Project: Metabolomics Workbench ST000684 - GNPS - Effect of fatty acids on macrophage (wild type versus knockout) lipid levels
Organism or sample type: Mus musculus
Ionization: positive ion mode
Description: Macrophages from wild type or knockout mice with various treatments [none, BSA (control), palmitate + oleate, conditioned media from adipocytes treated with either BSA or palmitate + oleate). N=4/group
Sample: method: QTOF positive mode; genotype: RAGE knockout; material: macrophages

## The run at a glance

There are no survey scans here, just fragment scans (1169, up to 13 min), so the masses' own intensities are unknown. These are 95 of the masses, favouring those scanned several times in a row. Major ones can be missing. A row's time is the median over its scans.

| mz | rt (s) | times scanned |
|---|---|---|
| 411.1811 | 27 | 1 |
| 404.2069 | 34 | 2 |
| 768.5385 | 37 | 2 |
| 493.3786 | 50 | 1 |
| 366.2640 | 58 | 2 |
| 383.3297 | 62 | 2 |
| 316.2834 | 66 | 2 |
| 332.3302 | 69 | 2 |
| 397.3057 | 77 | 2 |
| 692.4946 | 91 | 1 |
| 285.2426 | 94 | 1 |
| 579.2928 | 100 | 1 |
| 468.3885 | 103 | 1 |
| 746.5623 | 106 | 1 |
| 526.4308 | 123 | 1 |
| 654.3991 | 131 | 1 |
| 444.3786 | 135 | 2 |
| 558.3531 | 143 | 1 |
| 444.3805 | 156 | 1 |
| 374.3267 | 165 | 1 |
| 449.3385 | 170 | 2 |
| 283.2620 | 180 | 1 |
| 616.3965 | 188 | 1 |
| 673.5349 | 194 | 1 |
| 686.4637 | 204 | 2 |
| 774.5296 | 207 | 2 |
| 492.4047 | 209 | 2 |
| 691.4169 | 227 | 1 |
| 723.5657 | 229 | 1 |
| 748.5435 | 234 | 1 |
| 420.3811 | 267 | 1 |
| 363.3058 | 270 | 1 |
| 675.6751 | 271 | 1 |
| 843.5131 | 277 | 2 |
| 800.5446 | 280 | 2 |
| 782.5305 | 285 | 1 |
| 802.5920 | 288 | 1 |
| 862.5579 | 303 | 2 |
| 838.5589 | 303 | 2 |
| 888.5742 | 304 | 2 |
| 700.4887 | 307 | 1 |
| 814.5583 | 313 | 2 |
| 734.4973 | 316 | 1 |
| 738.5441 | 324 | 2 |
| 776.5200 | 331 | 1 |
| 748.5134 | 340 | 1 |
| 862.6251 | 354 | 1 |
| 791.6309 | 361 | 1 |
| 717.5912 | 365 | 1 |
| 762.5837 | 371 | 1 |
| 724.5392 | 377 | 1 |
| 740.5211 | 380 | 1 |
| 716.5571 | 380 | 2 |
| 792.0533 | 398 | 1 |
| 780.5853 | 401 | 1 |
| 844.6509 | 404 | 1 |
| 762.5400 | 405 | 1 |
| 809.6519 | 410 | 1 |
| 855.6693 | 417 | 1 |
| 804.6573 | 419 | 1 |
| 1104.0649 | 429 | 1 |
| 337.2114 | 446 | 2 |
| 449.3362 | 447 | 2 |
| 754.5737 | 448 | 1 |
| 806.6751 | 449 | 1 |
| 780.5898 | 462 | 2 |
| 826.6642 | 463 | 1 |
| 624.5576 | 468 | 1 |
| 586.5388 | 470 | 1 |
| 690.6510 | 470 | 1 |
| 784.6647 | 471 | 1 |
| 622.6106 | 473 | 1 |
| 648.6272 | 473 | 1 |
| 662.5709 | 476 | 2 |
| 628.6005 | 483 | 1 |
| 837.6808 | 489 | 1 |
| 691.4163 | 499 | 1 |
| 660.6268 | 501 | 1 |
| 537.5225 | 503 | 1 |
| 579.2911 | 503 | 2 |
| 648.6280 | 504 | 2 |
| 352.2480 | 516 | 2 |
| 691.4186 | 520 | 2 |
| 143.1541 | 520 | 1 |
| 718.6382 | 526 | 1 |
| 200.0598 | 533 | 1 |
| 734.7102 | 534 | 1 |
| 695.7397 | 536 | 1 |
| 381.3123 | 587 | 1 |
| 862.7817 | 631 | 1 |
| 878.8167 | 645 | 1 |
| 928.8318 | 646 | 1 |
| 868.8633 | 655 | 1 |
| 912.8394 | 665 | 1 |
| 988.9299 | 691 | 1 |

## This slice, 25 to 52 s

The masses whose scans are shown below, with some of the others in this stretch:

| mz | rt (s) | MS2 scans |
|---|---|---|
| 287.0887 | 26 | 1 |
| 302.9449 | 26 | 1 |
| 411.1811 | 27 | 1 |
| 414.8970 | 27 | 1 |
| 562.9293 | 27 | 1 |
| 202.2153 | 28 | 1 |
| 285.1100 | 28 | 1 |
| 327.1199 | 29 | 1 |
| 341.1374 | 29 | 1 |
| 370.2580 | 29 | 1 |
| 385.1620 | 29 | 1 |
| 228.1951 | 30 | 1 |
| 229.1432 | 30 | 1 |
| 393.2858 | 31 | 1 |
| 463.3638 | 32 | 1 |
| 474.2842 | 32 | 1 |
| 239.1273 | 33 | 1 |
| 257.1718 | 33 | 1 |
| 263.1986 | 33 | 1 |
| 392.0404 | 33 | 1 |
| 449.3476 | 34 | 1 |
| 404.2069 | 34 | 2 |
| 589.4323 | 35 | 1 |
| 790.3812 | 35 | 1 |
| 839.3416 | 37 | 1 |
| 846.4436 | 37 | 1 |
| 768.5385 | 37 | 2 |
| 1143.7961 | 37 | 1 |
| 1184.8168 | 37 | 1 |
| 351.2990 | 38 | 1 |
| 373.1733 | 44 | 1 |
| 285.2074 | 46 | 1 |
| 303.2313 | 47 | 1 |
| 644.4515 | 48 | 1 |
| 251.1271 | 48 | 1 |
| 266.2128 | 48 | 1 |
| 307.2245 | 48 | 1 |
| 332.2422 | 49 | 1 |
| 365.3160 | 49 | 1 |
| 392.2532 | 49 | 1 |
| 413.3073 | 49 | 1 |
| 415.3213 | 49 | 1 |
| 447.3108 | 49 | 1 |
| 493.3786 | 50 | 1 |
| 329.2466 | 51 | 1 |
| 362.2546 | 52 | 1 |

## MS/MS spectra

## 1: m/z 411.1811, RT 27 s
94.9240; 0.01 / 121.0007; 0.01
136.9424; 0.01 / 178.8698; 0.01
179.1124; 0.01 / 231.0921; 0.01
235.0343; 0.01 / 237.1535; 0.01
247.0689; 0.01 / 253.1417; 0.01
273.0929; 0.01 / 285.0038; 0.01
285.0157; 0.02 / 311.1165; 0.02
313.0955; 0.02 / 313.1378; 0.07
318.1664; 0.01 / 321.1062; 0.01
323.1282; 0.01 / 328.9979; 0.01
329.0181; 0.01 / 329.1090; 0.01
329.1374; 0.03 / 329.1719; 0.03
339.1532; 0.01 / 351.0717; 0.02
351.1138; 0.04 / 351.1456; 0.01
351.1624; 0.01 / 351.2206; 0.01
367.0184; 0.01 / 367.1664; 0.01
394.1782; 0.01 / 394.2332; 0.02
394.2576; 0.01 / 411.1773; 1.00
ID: Tentative composition C24H27O6+. This scan alone may not settle the call.

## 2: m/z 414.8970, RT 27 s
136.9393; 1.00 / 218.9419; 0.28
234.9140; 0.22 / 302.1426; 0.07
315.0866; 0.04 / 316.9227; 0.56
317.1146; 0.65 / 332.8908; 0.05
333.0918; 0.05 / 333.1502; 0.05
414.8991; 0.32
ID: Reads as inorganic or metal-containing ion.

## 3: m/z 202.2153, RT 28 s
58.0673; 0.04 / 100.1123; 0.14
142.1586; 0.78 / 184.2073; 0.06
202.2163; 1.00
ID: Ion C12H28NO+, likely [M+H]+ of C12H27NO; structure open.
Ranked candidates for C12H27NO [M+H]+:
16% 4-(dibutylamino)butan-2-ol, CCCCN(CCCC)CCC(C)O (in silico)
84% something else

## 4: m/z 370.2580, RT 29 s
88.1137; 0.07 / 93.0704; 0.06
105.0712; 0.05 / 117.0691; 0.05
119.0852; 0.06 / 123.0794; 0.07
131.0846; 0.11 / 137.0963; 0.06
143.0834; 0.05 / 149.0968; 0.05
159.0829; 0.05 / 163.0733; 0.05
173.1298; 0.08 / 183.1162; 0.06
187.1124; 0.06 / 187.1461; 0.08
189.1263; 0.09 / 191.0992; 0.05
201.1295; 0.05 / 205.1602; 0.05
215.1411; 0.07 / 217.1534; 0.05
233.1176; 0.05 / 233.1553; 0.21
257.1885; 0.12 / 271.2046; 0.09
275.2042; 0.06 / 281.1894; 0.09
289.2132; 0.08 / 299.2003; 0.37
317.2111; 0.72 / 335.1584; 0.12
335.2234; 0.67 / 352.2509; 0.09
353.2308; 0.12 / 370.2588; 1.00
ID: Ion C20H36NO5+, likely [M+NH4]+ of C20H32O5; structure open. Class: Fatty Acyls.

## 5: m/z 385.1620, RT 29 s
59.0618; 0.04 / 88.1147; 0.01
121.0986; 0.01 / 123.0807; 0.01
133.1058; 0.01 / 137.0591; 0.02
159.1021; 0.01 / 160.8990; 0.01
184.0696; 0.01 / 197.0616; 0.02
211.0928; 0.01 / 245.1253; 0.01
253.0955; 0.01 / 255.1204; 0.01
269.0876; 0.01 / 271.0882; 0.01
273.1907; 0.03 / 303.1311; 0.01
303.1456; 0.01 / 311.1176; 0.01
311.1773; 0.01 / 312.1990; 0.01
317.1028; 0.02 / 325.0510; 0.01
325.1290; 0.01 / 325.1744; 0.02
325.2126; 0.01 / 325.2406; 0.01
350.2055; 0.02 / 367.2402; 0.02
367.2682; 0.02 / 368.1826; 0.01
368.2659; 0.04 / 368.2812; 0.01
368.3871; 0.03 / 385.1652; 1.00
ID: By mass alone: 159.1021 C8H15O3+, 123.0807 C8H11O+. No confident formula. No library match.

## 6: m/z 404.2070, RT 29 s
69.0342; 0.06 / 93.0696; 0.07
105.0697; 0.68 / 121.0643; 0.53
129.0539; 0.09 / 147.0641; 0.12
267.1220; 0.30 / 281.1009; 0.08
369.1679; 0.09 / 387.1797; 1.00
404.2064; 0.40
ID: Ion C22H30NO6+, likely [M+NH4]+ of C22H26O6; structure open.
Ranked candidates for C22H26O6 [M+NH4]+:
47% Cc1ccc(C2OC3COC(c4ccc(C)cc4)OC3C(C(O)CO)O2)cc1
6% Cc1cccc(C2OC3COC(c4cccc(C)c4)OC3C(C(O)CO)O2)c1
5% Cc1ccccc1C1OC2COC(c3ccccc3C)OC2C(C(O)CO)O1
4% Cc1ccc(C2OCC(C3OC(c4ccc(C)cc4)OC3C(O)CO)O2)cc1
38% something else

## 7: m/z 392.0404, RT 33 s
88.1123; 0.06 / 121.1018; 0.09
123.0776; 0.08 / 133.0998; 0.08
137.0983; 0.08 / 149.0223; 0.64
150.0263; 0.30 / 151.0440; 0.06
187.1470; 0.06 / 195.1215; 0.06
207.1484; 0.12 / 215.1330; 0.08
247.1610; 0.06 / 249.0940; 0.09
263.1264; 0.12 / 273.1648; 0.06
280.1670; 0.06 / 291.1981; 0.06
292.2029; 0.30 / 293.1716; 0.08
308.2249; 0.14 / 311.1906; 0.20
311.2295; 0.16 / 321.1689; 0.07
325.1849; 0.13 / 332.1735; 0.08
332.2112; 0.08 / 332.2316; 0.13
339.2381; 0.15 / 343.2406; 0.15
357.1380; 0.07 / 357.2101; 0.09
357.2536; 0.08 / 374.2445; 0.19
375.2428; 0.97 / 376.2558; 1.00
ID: By mass alone: 121.1018 C9H13+, 88.1123 C5H14N+. No confident formula. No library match.

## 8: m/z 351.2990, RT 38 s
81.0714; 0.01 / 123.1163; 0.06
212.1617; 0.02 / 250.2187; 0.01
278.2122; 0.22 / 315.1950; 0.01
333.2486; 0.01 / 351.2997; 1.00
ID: By mass alone: 123.1163 C9H15+. Formula candidates: C21H39N2O2+ 0.22. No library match.

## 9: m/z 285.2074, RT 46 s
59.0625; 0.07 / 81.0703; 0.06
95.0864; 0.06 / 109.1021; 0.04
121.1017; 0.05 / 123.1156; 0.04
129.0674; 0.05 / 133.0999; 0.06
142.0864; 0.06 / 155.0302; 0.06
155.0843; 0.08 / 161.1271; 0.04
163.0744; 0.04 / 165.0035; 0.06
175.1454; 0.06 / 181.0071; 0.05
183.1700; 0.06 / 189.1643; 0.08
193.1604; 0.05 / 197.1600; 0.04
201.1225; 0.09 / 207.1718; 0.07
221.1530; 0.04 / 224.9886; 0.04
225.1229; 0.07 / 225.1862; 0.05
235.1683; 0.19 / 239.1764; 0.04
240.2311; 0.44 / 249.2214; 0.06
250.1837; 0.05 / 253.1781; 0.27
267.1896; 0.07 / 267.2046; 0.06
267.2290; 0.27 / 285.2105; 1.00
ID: Neutral losses: C2H4O2 to 225.1862. By mass alone: 121.1017 C9H13+, 81.0703 C6H9+. No confident formula. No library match.

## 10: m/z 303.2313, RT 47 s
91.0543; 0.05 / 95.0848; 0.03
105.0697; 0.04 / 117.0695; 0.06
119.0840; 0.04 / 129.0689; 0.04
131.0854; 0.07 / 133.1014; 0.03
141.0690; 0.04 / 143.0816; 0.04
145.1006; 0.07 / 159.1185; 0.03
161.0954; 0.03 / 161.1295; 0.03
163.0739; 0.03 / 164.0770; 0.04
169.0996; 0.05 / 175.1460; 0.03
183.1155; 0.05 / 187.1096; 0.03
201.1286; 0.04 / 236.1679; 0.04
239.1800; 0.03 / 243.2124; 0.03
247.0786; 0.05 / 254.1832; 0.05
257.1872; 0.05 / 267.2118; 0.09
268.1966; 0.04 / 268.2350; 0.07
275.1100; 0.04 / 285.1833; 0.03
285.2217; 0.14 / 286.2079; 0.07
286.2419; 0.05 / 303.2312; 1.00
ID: Neutral losses: H2O to 285.2217. Ion formula C20H31O2+; adduct and structure open.

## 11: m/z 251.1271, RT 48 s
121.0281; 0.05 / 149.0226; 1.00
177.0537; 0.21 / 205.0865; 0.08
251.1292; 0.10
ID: Ion C14H19O4+, likely [M+H]+ of C14H18O4; structure open.
Ranked candidates for C14H18O4 [M+H]+:
29% 2-O-butyl 1-O-ethyl benzene-1,2-dicarboxylate, CCCCOC(=O)c1ccccc1C(=O)OCC
71% something else

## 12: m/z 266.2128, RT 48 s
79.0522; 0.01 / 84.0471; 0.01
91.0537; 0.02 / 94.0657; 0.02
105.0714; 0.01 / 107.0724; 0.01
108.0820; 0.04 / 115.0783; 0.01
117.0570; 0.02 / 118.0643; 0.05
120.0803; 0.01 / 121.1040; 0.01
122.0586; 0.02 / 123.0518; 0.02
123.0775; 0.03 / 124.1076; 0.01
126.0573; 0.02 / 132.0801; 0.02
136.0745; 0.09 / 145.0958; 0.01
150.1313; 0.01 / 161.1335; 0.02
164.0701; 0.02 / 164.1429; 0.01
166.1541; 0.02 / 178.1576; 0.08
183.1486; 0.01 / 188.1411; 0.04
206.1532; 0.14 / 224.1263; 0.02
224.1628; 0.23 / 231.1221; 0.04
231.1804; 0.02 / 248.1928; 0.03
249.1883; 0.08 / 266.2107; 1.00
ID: Tentative composition C16H28NO2+. This scan alone may not settle the call.

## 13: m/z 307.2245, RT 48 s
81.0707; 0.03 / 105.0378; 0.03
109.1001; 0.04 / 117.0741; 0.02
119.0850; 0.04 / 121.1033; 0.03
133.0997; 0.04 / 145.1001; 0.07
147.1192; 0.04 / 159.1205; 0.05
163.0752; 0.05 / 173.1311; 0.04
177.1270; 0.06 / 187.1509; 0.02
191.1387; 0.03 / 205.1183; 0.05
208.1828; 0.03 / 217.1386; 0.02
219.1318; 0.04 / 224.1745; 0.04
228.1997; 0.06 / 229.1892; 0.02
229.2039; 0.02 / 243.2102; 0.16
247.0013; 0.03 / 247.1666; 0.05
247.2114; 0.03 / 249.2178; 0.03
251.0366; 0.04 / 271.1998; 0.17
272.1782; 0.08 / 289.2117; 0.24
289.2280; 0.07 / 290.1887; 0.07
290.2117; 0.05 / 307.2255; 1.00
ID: By mass alone: 145.1001 C11H13+, 119.0850 C9H11+, 81.0707 C6H9+. No confident formula. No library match.

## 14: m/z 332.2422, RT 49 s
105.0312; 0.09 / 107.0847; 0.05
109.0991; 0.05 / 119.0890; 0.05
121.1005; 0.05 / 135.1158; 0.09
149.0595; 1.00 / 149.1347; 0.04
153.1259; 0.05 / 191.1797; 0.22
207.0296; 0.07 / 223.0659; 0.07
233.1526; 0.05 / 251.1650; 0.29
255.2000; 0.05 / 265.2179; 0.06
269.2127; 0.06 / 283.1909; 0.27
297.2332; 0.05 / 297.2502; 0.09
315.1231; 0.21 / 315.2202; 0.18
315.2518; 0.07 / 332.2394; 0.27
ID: Tentative composition C17H34NO5+.

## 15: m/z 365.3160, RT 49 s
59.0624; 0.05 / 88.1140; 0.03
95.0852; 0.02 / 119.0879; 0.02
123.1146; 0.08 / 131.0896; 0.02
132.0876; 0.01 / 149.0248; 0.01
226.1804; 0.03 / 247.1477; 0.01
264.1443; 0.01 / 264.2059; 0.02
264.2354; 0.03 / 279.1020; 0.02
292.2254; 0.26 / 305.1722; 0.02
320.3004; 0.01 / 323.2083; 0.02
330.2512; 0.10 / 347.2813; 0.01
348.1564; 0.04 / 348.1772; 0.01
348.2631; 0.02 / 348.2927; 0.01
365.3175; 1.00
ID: Tentative composition C22H41N2O2+.

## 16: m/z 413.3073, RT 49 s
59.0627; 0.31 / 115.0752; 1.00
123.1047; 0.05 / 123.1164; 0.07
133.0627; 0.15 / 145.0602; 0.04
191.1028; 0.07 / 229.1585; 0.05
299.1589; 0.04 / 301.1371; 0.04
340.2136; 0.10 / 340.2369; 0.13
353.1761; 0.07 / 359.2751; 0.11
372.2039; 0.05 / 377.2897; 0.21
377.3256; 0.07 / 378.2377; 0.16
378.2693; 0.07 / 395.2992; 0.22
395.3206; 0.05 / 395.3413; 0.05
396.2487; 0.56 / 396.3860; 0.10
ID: Neutral losses: 3 H2O to 359.2751. By mass alone: 123.1164 C9H15+. No confident formula. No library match.

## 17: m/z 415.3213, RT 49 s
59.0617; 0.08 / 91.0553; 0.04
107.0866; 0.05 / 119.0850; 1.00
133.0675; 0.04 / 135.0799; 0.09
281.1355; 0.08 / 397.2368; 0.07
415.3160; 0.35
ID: By mass alone: 119.0850 C9H11+. Formula candidates: C27H43O3+ 0.40. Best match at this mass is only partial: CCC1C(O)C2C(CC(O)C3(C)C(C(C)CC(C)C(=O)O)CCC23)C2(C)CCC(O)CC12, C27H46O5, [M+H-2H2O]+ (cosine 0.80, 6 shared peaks).

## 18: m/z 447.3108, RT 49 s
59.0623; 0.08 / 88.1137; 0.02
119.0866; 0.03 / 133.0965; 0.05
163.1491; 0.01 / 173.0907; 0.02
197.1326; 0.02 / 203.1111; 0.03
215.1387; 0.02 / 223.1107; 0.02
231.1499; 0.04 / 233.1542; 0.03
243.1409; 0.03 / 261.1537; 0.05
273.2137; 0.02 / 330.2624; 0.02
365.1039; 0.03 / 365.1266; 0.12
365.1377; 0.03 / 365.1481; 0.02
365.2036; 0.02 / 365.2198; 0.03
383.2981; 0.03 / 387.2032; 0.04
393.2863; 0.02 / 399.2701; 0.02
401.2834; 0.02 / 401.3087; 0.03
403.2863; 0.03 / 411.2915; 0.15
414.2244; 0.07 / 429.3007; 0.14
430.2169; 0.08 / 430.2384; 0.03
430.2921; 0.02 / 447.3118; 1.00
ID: Neutral losses: H2O to 429.3007, 2 H2O to 411.2915. Tentative composition C27H43O5+.

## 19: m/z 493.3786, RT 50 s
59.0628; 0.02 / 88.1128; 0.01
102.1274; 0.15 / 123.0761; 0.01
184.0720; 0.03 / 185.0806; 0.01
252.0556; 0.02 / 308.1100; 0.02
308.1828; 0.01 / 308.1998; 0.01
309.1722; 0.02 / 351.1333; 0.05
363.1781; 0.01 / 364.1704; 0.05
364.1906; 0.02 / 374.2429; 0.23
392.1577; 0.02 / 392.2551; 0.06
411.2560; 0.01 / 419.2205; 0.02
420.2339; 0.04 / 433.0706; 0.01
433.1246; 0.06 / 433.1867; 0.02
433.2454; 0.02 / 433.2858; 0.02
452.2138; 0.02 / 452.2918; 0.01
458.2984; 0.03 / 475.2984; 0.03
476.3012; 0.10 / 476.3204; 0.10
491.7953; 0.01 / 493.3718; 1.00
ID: By mass alone: 102.1274 C6H16N+, 88.1128 C5H14N+. No confident formula. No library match.

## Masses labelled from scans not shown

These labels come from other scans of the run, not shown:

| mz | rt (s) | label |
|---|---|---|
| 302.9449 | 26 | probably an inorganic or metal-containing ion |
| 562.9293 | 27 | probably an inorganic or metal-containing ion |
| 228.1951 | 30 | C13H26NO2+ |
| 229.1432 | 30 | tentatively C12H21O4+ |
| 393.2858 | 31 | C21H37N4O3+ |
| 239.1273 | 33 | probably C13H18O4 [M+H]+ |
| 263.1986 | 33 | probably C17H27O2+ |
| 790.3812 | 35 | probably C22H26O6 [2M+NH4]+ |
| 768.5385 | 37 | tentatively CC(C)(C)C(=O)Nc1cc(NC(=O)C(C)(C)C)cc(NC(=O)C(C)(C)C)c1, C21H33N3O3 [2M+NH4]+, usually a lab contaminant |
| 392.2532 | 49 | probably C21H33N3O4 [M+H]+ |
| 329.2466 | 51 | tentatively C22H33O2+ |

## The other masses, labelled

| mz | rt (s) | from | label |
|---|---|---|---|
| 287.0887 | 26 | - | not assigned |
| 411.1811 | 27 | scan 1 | tentatively C24H27O6+ |
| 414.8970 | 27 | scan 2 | probably an inorganic or metal-containing ion |
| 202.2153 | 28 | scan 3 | probably C12H27NO [M+H]+ |
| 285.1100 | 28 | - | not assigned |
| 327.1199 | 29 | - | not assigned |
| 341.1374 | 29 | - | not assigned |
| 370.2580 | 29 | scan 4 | probably C20H32O5 [M+NH4]+ |
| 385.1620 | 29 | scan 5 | not assigned |
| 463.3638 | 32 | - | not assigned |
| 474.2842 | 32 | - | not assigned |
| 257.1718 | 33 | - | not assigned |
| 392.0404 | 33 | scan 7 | not assigned |
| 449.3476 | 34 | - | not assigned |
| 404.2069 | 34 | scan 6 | probably C22H26O6 [M+NH4]+ |
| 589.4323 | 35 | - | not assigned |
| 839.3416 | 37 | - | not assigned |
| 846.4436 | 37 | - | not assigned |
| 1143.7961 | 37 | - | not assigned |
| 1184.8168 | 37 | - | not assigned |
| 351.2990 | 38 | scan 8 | not assigned |
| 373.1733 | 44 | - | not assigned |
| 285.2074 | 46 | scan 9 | not assigned |
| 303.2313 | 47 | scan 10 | probably C20H31O2+ |
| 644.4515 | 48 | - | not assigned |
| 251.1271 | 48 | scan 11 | probably C14H18O4 [M+H]+ |
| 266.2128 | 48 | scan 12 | tentatively C16H28NO2+ |
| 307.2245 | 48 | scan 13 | not assigned |
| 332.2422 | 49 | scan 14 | tentatively C17H34NO5+ |
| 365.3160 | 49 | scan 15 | tentatively C22H41N2O2+ |
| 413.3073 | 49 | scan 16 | not assigned |
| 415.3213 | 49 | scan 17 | not assigned |
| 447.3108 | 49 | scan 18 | tentatively C27H43O5+ |
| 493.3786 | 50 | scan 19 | not assigned |
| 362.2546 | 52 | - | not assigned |